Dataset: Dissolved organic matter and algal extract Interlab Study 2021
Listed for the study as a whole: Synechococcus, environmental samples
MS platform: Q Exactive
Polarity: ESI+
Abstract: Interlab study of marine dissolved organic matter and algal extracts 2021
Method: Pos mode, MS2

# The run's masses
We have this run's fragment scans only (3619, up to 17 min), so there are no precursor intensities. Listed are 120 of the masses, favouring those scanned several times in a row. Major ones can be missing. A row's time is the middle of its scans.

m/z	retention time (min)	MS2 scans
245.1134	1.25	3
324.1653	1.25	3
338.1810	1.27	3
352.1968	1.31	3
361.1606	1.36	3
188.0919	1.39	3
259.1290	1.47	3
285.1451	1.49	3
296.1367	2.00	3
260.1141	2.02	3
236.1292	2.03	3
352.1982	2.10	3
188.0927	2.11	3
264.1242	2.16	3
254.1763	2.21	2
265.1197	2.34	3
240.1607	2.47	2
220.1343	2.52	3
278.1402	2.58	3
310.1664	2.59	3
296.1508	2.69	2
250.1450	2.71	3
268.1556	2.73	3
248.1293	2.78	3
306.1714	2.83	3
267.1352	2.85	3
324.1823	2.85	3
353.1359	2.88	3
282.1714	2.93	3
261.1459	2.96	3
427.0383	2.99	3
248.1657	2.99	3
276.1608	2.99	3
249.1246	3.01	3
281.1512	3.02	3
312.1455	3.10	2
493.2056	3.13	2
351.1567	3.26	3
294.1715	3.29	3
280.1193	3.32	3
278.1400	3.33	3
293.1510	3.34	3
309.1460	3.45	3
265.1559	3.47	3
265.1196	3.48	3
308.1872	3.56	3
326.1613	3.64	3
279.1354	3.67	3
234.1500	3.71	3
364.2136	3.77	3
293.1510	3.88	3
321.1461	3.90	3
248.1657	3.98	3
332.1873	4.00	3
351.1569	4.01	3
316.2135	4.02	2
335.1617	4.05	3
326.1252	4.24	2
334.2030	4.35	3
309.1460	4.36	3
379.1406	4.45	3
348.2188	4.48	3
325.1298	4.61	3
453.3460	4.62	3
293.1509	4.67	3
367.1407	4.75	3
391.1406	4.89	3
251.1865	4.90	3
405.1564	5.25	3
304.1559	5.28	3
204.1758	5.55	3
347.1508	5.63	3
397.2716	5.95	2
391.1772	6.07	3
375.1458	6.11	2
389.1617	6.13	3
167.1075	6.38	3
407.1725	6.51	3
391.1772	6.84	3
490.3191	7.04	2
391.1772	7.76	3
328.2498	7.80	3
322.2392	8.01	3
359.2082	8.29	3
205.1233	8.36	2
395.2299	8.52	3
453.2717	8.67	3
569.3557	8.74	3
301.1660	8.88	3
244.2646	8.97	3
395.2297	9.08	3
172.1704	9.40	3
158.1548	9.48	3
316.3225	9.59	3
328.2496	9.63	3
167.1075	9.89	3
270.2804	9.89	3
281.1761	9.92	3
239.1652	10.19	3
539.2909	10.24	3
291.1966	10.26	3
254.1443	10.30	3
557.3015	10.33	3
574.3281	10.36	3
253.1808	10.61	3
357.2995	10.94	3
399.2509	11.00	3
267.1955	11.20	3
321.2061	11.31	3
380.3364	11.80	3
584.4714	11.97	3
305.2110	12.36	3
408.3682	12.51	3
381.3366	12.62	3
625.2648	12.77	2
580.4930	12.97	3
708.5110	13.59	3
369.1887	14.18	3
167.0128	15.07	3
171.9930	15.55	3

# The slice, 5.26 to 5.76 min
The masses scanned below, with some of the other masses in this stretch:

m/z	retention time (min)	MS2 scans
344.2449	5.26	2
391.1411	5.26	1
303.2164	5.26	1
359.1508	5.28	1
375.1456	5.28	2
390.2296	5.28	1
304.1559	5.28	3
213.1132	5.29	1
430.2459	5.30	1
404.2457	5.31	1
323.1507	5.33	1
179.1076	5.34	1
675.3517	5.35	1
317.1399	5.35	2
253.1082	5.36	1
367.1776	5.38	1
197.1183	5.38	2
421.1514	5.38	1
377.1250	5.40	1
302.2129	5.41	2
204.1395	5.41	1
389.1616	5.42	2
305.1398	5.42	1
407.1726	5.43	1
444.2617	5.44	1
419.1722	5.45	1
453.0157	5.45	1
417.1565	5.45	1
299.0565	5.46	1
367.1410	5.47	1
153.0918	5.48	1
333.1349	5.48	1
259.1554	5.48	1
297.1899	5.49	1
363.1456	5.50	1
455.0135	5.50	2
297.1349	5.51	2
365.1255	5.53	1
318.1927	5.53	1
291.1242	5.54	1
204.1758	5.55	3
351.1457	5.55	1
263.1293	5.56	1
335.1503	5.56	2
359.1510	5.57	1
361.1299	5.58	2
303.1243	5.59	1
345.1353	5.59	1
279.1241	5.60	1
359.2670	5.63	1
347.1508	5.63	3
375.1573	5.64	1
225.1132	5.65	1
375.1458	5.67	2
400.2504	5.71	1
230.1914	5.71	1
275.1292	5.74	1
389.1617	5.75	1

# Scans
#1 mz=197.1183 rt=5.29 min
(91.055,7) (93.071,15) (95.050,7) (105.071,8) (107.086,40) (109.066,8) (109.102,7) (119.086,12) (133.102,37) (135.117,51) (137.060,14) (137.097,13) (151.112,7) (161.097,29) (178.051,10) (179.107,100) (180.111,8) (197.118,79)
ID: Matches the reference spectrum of Loliolide. Formula C11H16O3, ion [M+H]+, structure CC1(C)CC(O)CC2(C)OC(=O)C=C12. Belongs to Organoheterocyclic compounds > Benzofurans.
Peak formulas, by exact mass:
91.055 C7H7+ (loss of C4H10O3)
93.071 C7H9+ (loss of C4H8O3)
95.050 C6H7O+ (loss of C5H10O2)
105.071 C8H9+ (loss of C3H8O3)
107.086 C8H11+ (loss of C3H6O3)
109.066 C7H9O+ (loss of C4H8O2)
109.102 C8H13+ (loss of C3H4O3)
119.086 C9H11+ (loss of C2H6O3)
135.117 C10H15+ (loss of CH2O3)
137.060 C8H9O2+ (loss of C3H8O)
137.097 C9H13O+ (loss of C2H4O2)
151.112 C10H15O+ (loss of CH2O2)
161.097 C11H13O+ (loss of 2 H2O)
179.107 C11H15O2+ (loss of H2O)
197.118 C11H17O3+ (precursor)

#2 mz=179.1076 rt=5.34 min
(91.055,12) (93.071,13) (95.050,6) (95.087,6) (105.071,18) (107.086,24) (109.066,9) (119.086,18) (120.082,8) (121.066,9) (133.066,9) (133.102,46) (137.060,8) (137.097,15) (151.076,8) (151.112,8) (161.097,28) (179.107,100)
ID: Formula only (level 4): ion C11H15O2+; adduct uncertain.
Peak formulas, by exact mass:
91.055 C7H7+ (loss of C4H8O2)
93.071 C7H9+ (loss of C4H6O2)
95.050 C6H7O+ (loss of C5H8O)
95.087 C7H11+ (loss of C4H4O2)
105.071 C8H9+ (loss of C3H6O2)
107.086 C8H11+ (loss of C3H4O2)
109.066 C7H9O+ (loss of C4H6O)
119.086 C9H11+ (loss of C2H4O2)
121.066 C8H9O+ (loss of C3H6O)
133.066 C9H9O+ (loss of C2H6O)
137.060 C8H9O2+ (loss of C3H6)
137.097 C9H13O+ (loss of C2H2O)
151.076 C9H11O2+ (loss of C2H4)
151.112 C10H15O+ (loss of CO)
161.097 C11H13O+ (loss of H2O)
179.107 C11H15O2+ (precursor)

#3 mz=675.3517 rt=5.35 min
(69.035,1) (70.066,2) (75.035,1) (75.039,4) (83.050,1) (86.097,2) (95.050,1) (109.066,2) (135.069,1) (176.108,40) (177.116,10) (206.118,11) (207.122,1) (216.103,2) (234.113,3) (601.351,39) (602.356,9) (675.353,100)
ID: Neutral losses: C2H2O3 to 601.351. By mass alone: 70.066 C4H8N+.

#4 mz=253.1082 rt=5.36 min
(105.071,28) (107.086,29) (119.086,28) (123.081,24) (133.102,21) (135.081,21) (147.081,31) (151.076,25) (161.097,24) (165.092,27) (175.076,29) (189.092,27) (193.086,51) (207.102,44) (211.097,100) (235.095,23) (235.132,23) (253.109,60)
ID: Composition C13H17O5+; not identified further. Estimated probability 1.00.
Peak formulas, by exact mass:
105.071 C8H9+ (loss of C5H8O5)
107.086 C8H11+ (loss of C5H6O5)
119.086 C9H11+ (loss of C4H6O5)
147.081 C10H11O+ (loss of C3H6O4)
151.076 C9H11O2+ (loss of C4H6O3)
161.097 C11H13O+ (loss of C2H4O4)
165.092 C10H13O2+ (loss of C3H4O3)
175.076 C11H11O2+ (loss of C2H6O3)
189.092 C12H13O2+ (loss of CH2O2 + H2O)
193.086 C11H13O3+ (loss of C2H4O2)
207.102 C12H15O3+ (loss of CH2O2)
211.097 C11H15O4+ (loss of C2H2O)
253.109 C13H17O5+ (precursor)

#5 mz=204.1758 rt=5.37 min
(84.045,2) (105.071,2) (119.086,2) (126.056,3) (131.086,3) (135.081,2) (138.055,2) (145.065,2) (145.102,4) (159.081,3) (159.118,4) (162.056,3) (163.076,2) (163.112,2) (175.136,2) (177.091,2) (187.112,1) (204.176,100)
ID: Composition C14H22N+; not identified further.

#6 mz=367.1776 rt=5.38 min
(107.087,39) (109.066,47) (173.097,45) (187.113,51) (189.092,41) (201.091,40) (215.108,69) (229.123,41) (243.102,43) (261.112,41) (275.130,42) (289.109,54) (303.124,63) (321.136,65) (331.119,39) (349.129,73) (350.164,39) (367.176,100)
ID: Tentative composition C19H27O7+. Estimated probability 0.52.
Peak formulas, by exact mass:
107.087 C8H11+
109.066 C7H9O+
173.097 C12H13O+ (loss of C7H14O6)
187.113 C13H15O+ (loss of C6H12O6)
189.092 C12H13O2+ (loss of C7H14O5)
201.091 C13H13O2+ (loss of C6H14O5)
215.108 C14H15O2+ (loss of C5H12O5)
229.123 C15H17O2+ (loss of C4H10O5)
275.130 C16H19O4+ (loss of C3H8O3)
289.109 C16H17O5+
303.124 C17H19O5+
321.136 C17H21O6+ (loss of C2H6O)
367.176 C19H27O7+ (precursor)

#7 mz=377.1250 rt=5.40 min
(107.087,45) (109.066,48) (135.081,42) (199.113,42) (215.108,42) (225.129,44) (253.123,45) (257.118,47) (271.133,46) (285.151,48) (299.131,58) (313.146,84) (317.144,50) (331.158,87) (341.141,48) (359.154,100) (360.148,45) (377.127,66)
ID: Likely formula C19H20O8 ([M+H]+, ion C19H21O8+). A better scan would help confirm this. Estimated probability 0.77.
Peak formulas, by exact mass:
107.087 C8H11+
109.066 C7H9O+
199.113 C14H15O+ (loss of C5H6O7)
215.108 C14H15O2+ (loss of C5H6O6)
225.129 C16H17O+ (loss of C3H4O7)
253.123 C17H17O2+ (loss of C2H4O6)
257.118 C16H17O3+ (loss of C3H4O5)
299.131 C18H19O4+ (loss of CH2O4)
377.127 C19H21O8+ (precursor)

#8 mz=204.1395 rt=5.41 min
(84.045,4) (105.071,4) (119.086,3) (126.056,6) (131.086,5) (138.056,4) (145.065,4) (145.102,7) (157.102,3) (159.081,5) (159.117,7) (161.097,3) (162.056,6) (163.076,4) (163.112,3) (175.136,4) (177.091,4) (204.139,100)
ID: Tentative composition C13H18NO+. Estimated probability 0.84.
Peak formulas, by exact mass:
84.045 C4H6NO+ (loss of C9H12)
105.071 C8H9+ (loss of C5H9NO)
119.086 C9H11+ (loss of C4H7NO)
131.086 C10H11+ (loss of C3H7NO)
145.065 C10H9O+ (loss of C3H9N)
145.102 C11H13+ (loss of C2H5NO)
157.102 C12H13+ (loss of CH5NO)
159.081 C11H11O+ (loss of C2H7N)
159.117 C12H15+ (loss of CH3NO)
161.097 C11H13O+ (loss of C2H5N)
163.112 C11H15O+ (loss of C2H3N)
175.136 C12H17N+•
204.139 C13H18NO+ (precursor)

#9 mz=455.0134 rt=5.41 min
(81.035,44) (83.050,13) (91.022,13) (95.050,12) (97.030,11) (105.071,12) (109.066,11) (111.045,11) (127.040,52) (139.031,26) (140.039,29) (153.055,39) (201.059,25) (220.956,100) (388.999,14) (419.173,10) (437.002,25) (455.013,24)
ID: Neutral losses: H2O to 437.002. By mass alone: 111.045 C6H7O2+, 109.066 C7H9O+, 105.071 C8H9+, 97.030 C5H5O2+, 95.050 C6H7O+, 83.050 C5H7O+, 81.035 C5H5O+.

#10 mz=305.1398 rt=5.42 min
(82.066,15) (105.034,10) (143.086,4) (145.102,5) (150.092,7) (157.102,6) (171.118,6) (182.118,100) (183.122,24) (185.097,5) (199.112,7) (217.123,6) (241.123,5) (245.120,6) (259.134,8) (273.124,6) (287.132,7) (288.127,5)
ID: Likely formula C17H20O5 ([M+H]+, ion C17H21O5+).

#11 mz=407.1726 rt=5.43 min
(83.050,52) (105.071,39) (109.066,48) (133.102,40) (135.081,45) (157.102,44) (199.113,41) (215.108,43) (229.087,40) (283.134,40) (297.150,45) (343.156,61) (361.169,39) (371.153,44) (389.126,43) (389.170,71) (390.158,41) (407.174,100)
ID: Tentative composition C21H27O8+. Estimated probability 0.57.
Peak formulas, by exact mass:
83.050 C5H7O+
105.071 C8H9+
109.066 C7H9O+
157.102 C12H13+
199.113 C14H15O+
215.108 C14H15O2+ (loss of C7H12O6)
229.087 C14H13O3+ (loss of C7H14O5)
283.134 C18H19O3+ (loss of C3H8O5)
297.150 C19H21O3+ (loss of C2H6O5)
343.156 C20H23O5+ (loss of CH2O2 + H2O)
371.153 C21H23O6+ (loss of 2 H2O)
407.174 C21H27O8+ (precursor)

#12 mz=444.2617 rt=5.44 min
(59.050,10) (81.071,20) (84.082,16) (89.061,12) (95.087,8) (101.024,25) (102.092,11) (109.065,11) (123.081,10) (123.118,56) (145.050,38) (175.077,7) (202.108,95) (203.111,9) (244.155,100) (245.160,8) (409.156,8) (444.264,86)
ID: Ranked ion formulas (unconfirmed): C22H38NO8+ 0.76. Assuming C22H38NO8+: fragments: 244.155 C12H22NO4+, 202.108 C9H16NO4+, 175.077 C11H11O2+, 145.050 C6H9O4+, 123.118 C9H15+, 109.065 C7H9O+, 101.024 C4H5O3+, 95.087 C7H11+, 89.061 C4H9O2+, 81.071 C6H9+, 59.050 C3H7O+.

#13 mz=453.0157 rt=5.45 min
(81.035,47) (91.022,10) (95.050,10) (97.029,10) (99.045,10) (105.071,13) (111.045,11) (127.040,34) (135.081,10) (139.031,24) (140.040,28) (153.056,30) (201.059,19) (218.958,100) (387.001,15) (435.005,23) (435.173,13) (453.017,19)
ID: Neutral losses: H2O to 435.005. By mass alone: 153.056 C8H9O3+, 111.045 C6H7O2+, 105.071 C8H9+, 99.045 C5H7O2+, 97.029 C5H5O2+, 95.050 C6H7O+, 81.035 C5H5O+.

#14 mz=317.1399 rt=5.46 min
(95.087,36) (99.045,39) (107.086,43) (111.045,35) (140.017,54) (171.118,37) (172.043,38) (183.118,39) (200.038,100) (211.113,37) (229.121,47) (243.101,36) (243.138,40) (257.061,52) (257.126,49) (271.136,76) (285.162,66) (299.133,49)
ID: Composition C18H21O5+; not identified further.

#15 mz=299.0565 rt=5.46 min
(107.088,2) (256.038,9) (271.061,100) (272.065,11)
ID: Likely formula C16H10O6 ([M+H]+, ion C16H11O6+). Estimated probability 0.93.
Peak formulas, by exact mass:
271.061 C15H11O5+ (loss of CO)

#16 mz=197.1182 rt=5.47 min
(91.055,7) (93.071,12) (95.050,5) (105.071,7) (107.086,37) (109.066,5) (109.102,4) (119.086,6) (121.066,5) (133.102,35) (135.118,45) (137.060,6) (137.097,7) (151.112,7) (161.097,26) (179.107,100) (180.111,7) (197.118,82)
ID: Loliolide, C11H16O3, [M+H]+, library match (level 2). SMILES CC1(C)CC(O)CC2(C)OC(=O)C=C12.
Peak formulas, by exact mass:
91.055 C7H7+ (loss of C4H10O3)
93.071 C7H9+ (loss of C4H8O3)
95.050 C6H7O+ (loss of C5H10O2)
105.071 C8H9+ (loss of C3H8O3)
107.086 C8H11+ (loss of C3H6O3)
109.066 C7H9O+ (loss of C4H8O2)
109.102 C8H13+ (loss of C3H4O3)
119.086 C9H11+ (loss of C2H6O3)
121.066 C8H9O+ (loss of C3H8O2)
135.118 C10H15+ (loss of CH2O3)
137.060 C8H9O2+ (loss of C3H8O)
137.097 C9H13O+ (loss of C2H4O2)
151.112 C10H15O+ (loss of CH2O2)
161.097 C11H13O+ (loss of 2 H2O)
179.107 C11H15O2+ (loss of H2O)
197.118 C11H17O3+ (precursor)

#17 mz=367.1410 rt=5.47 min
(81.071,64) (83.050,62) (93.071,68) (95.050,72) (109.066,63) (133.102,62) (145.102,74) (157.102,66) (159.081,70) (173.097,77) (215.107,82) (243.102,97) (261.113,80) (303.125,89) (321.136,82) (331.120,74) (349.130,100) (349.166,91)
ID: Likely formula C18H22O8 ([M+H]+, ion C18H23O8+). Estimated probability 0.95.
Peak formulas, by exact mass:
81.071 C6H9+
83.050 C5H7O+
93.071 C7H9+
95.050 C6H7O+
109.066 C7H9O+
145.102 C11H13+
157.102 C12H13+
159.081 C11H11O+
173.097 C12H13O+ (loss of C6H10O7)
215.107 C14H15O2+ (loss of C4H8O6)
243.102 C15H15O3+ (loss of C3H8O5)
261.113 C15H17O4+ (loss of C3H6O4)
303.125 C17H19O5+ (loss of CH2O2 + H2O)
321.136 C17H21O6+ (loss of CH2O2)
331.120 C18H19O6+ (loss of 2 H2O)
349.130 C18H21O7+ (loss of H2O)

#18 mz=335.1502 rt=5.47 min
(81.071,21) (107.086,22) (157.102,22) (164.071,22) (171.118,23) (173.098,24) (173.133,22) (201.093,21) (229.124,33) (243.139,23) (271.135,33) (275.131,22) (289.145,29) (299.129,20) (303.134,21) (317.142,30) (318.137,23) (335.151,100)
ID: Likely formula C18H22O6 ([M+H]+, ion C18H23O6+). Estimated probability 0.88.
Peak formulas, by exact mass:
81.071 C6H9+
107.086 C8H11+
157.102 C12H13+ (loss of C6H10O6)
171.118 C13H15+ (loss of C5H8O6)
173.098 C12H13O+ (loss of C6H10O5)
173.133 C13H17+ (loss of C5H6O6)
201.093 C13H13O2+ (loss of C5H10O4)
229.124 C15H17O2+ (loss of C3H6O4)
243.139 C16H19O2+ (loss of C2H4O4)
271.135 C17H19O3+ (loss of CH2O2 + H2O)
289.145 C17H21O4+ (loss of CH2O2)
299.129 C18H19O4+ (loss of 2 H2O)
317.142 C18H21O5+ (loss of H2O)
335.151 C18H23O6+ (precursor)

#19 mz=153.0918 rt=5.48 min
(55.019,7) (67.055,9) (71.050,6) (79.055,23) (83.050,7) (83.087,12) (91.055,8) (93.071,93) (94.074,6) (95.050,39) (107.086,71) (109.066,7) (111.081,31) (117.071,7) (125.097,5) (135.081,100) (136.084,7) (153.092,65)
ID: Composition C9H13O2+; not identified further. Estimated probability 0.99.
Peak formulas, by exact mass:
55.019 C3H3O+ (loss of C6H10O)
67.055 C5H7+ (loss of C4H6O2)
71.050 C4H7O+ (loss of C5H6O)
79.055 C6H7+ (loss of C3H6O2)
83.050 C5H7O+ (loss of C4H6O)
83.087 C6H11+ (loss of C3H2O2)
91.055 C7H7+ (loss of C2H6O2)
93.071 C7H9+ (loss of C2H4O2)
95.050 C6H7O+ (loss of C3H6O)
107.086 C8H11+ (loss of CH2O2)
109.066 C7H9O+ (loss of C2H4O)
111.081 C7H11O+ (loss of C2H2O)
117.071 C9H9+ (loss of 2 H2O)
125.097 C8H13O+ (loss of CO)
153.092 C9H13O2+ (precursor)

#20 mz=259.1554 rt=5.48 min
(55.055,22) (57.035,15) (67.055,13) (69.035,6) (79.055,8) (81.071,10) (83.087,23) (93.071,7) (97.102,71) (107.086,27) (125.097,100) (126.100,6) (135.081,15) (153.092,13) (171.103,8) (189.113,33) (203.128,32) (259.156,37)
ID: Likely formula C13H22O5 ([M+H]+, ion C13H23O5+). Estimated probability 0.86.
Peak formulas, by exact mass:
55.055 C4H7+
57.035 C3H5O+
67.055 C5H7+ (loss of C8H16O5)
69.035 C4H5O+ (loss of C9H18O4)
79.055 C6H7+ (loss of C7H16O5)
81.071 C6H9+ (loss of C7H14O5)
83.087 C6H11+ (loss of C7H12O5)
93.071 C7H9+ (loss of C6H14O5)
97.102 C7H13+ (loss of C6H10O5)
107.086 C8H11+ (loss of C5H12O5)
125.097 C8H13O+ (loss of C5H10O4)
153.092 C9H13O2+ (loss of C4H10O3)
171.103 C9H15O3+ (loss of C4H8O2)
189.113 C9H17O4+ (loss of C4H6O)
203.128 C10H19O4+ (loss of C3H4O)
259.156 C13H23O5+ (precursor)
Ranked candidates for C13H22O5 [M+H]+:
0.05 COC(=O)CCCCCCCC(=O)OCC1CO1 (in silico)
0.04 9-[(3-methyloxiran-2-yl)methoxy]-9-oxononanoic acid, CC1OC1COC(=O)CCCCCCCC(=O)O
0.03 10-(oxiran-2-ylmethoxy)-10-oxodecanoic acid, O=C(O)CCCCCCCCC(=O)OCC1CO1
0.88 other

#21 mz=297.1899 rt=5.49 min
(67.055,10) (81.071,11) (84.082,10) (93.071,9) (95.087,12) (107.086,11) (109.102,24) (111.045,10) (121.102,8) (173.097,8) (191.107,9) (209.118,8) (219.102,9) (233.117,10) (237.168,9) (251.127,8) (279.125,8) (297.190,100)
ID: Neutral losses: C2H4O2 to 237.168. By mass alone: 111.045 C6H7O2+, 109.102 C8H13+, 107.086 C8H11+, 95.087 C7H11+, 93.071 C7H9+, 84.082 C5H10N+, 81.071 C6H9+, 67.055 C5H7+. Often a marker: 84.082 (lysine or pipecolate immonium); isomers are possible.

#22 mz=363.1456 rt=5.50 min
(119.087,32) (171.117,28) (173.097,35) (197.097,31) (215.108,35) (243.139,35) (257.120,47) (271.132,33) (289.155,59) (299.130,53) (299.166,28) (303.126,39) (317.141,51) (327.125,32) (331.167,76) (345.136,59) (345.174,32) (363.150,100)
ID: Likely formula C19H22O7 ([M+H]+, ion C19H23O7+). Estimated probability 0.98.
Peak formulas, by exact mass:
119.087 C9H11+
171.117 C13H15+ (loss of C6H8O7)
173.097 C12H13O+ (loss of C7H10O6)
197.097 C14H13O+ (loss of C5H10O6)
215.108 C14H15O2+ (loss of C5H8O5)
243.139 C16H19O2+ (loss of C3H4O5)
257.120 C16H17O3+ (loss of C3H6O4)
299.130 C18H19O4+ (loss of CH2O2 + H2O)
303.126 C17H19O5+ (loss of C2H4O2)
317.141 C18H21O5+ (loss of CH2O2)
327.125 C19H19O5+ (loss of 2 H2O)
345.136 C19H21O6+ (loss of H2O)
363.150 C19H23O7+ (precursor)

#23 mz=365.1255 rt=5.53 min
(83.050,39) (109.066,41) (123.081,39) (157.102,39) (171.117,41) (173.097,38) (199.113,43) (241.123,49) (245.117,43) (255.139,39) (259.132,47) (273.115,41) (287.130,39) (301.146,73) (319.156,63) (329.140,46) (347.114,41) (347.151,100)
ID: Likely calcium adduct ion: CaC15H26O6Na+. Estimated probability 0.52.

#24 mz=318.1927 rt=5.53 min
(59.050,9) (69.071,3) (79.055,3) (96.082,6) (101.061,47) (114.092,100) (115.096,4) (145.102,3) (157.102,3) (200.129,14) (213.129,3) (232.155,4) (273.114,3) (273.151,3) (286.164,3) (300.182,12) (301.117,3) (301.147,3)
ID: Likely formula C15H27NO6 ([M+H]+, ion C15H28NO6+). Estimated probability 0.96. Likely class: Fatty Acyls.
Peak formulas, by exact mass:
59.050 C3H7O+
96.082 C6H10N+
101.061 C5H9O2+
114.092 C6H12NO+
200.129 C10H18NO3+ (loss of C5H10O3)
232.155 C11H22NO4+ (loss of C4H6O2)
300.182 C15H26NO5+ (loss of H2O)

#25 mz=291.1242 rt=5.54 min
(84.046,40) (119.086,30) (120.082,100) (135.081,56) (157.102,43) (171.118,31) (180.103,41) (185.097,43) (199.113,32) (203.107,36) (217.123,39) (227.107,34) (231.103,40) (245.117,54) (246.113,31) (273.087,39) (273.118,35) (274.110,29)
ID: Neutral losses: C2H4O2 to 231.103, CH2O2 + H2O to 227.107, C2H2O3 to 217.123. By mass alone: 171.118 C13H15+, 157.102 C12H13+, 120.082 C8H10N+, 119.086 C9H11+, 84.046 C4H6NO+. Often a marker: 120.082 (phenylalanine immonium), 84.046 (glutamate or glutamine fragment); isomers are possible.

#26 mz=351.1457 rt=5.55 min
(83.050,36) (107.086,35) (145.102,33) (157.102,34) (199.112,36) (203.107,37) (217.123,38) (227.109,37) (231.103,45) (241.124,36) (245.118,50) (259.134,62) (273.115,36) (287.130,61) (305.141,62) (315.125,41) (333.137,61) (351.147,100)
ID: Likely formula C18H22O7 ([M+H]+, ion C18H23O7+). Estimated probability 0.93.
Peak formulas, by exact mass:
83.050 C5H7O+
107.086 C8H11+
145.102 C11H13+
157.102 C12H13+ (loss of C6H10O7)
199.112 C14H15O+ (loss of C4H8O6)
203.107 C13H15O2+ (loss of C5H8O5)
217.123 C14H17O2+ (loss of C4H6O5)
227.109 C15H15O2+ (loss of C3H8O5)
231.103 C14H15O3+ (loss of C4H8O4)
241.124 C16H17O2+ (loss of C2H6O5)
245.118 C15H17O3+ (loss of C3H6O4)
259.134 C16H19O3+ (loss of C2H4O4)
273.115 C16H17O4+ (loss of C2H6O3)
287.130 C17H19O4+ (loss of CH2O2 + H2O)
305.141 C17H21O5+ (loss of CH2O2)
315.125 C18H19O5+ (loss of 2 H2O)
333.137 C18H21O6+ (loss of H2O)
351.147 C18H23O7+ (precursor)

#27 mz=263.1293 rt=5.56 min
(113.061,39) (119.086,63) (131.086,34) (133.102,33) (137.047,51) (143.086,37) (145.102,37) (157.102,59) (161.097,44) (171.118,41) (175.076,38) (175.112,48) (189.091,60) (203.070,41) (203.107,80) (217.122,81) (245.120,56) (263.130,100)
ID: Likely formula C15H18O4 ([M+H]+, ion C15H19O4+). Estimated probability 0.84.
Peak formulas, by exact mass:
113.061 C6H9O2+ (loss of C9H10O2)
119.086 C9H11+ (loss of C6H8O4)
131.086 C10H11+ (loss of C5H8O4)
143.086 C11H11+ (loss of C4H8O4)
145.102 C11H13+ (loss of C4H6O4)
157.102 C12H13+ (loss of C3H6O4)
161.097 C11H13O+ (loss of C4H6O3)
171.118 C13H15+ (loss of C2H4O4)
175.076 C11H11O2+ (loss of C4H8O2)
175.112 C12H15O+ (loss of C3H4O3)
189.091 C12H13O2+ (loss of C3H6O2)
203.107 C13H15O2+ (loss of C2H4O2)
245.120 C15H17O3+ (loss of H2O)
263.130 C15H19O4+ (precursor)

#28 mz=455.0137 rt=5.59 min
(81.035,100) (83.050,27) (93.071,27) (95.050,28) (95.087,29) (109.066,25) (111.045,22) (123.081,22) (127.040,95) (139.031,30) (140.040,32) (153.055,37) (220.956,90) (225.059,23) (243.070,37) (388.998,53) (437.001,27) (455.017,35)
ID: Ranked ion formulas (unconfirmed): C15H11ClF3N2O9+ 0.18. By mass alone: 127.040 C6H7O3+, 111.045 C6H7O2+, 109.066 C7H9O+, 95.087 C7H11+, 95.050 C6H7O+, 93.071 C7H9+, 83.050 C5H7O+, 81.035 C5H5O+.

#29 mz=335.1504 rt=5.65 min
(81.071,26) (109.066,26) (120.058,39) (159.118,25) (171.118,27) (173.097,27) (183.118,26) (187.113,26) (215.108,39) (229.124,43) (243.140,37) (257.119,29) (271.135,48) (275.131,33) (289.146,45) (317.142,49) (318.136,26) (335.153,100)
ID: Likely formula C18H22O6 ([M+H]+, ion C18H23O6+). Estimated probability 0.91.
Peak formulas, by exact mass:
81.071 C6H9+
109.066 C7H9O+
120.058 C8H8O+•
159.118 C12H15+ (loss of C6H8O6)
171.118 C13H15+ (loss of C5H8O6)
173.097 C12H13O+ (loss of C6H10O5)
183.118 C14H15+ (loss of C4H8O6)
187.113 C13H15O+ (loss of C5H8O5)
215.108 C14H15O2+ (loss of C4H8O4)
229.124 C15H17O2+ (loss of C3H6O4)
243.140 C16H19O2+ (loss of C2H4O4)
257.119 C16H17O3+ (loss of C2H6O3)
271.135 C17H19O3+ (loss of CH2O2 + H2O)
289.146 C17H21O4+ (loss of CH2O2)
317.142 C18H21O5+ (loss of H2O)
335.153 C18H23O6+ (precursor)

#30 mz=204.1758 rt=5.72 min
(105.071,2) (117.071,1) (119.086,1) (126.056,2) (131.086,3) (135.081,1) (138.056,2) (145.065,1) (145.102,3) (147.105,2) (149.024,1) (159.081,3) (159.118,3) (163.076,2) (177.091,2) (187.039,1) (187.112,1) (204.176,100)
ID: Composition C14H22N+; not identified further.

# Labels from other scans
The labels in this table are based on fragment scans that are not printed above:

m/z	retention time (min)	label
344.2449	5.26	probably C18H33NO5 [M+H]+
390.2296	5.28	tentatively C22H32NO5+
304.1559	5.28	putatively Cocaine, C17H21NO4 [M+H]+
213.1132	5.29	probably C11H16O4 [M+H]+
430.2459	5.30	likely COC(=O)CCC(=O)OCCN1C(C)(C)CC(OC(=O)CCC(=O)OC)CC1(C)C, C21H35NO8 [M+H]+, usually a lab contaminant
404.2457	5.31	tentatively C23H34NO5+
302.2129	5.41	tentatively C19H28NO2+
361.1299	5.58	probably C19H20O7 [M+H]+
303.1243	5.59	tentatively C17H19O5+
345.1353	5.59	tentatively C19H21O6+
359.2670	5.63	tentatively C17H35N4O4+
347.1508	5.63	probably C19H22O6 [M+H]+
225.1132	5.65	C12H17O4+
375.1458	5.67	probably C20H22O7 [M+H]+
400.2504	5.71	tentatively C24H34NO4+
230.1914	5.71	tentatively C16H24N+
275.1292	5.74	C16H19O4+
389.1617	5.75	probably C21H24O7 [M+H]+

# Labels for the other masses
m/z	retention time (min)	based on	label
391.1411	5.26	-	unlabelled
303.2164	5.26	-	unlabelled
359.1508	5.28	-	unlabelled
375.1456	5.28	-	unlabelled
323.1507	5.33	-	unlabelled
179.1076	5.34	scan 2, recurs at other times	C11H15O2+ (perhaps background, or a peak's tail)
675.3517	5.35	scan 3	unlabelled
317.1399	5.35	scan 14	probably C18H21O5+
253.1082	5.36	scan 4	C13H17O5+
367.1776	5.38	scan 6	tentatively C19H27O7+
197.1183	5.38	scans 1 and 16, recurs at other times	putatively Loliolide, C11H16O3 [M+H]+ (perhaps background, or a peak's tail)
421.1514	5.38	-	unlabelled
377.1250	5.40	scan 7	probably C19H20O8 [M+H]+
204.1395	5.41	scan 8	tentatively C13H18NO+
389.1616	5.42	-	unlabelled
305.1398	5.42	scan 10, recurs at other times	probably C17H20O5 [M+H]+ (perhaps background, or a peak's tail)
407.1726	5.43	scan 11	tentatively C21H27O8+
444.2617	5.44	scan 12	unlabelled
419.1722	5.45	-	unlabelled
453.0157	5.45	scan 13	unlabelled
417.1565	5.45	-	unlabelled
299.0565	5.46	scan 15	probably C16H10O6 [M+H]+
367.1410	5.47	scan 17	probably C18H22O8 [M+H]+
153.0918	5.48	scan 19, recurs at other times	C9H13O2+ (perhaps background, or a peak's tail)
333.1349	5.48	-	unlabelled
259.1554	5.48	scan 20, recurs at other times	probably C13H22O5 [M+H]+ (perhaps background, or a peak's tail)
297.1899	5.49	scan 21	unlabelled
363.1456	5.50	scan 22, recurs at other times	probably C19H22O7 [M+H]+ (perhaps background, or a peak's tail)
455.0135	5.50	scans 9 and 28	unlabelled
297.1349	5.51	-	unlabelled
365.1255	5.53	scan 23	probably a calcium adduct ion
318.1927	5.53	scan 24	probably C15H27NO6 [M+H]+
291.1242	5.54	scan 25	unlabelled
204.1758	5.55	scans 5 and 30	probably C14H22N+
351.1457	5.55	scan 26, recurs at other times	probably C18H22O7 [M+H]+ (perhaps background, or a peak's tail)
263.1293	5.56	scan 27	probably C15H18O4 [M+H]+
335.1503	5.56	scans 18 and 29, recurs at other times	probably C18H22O6 [M+H]+ (perhaps background, or a peak's tail)
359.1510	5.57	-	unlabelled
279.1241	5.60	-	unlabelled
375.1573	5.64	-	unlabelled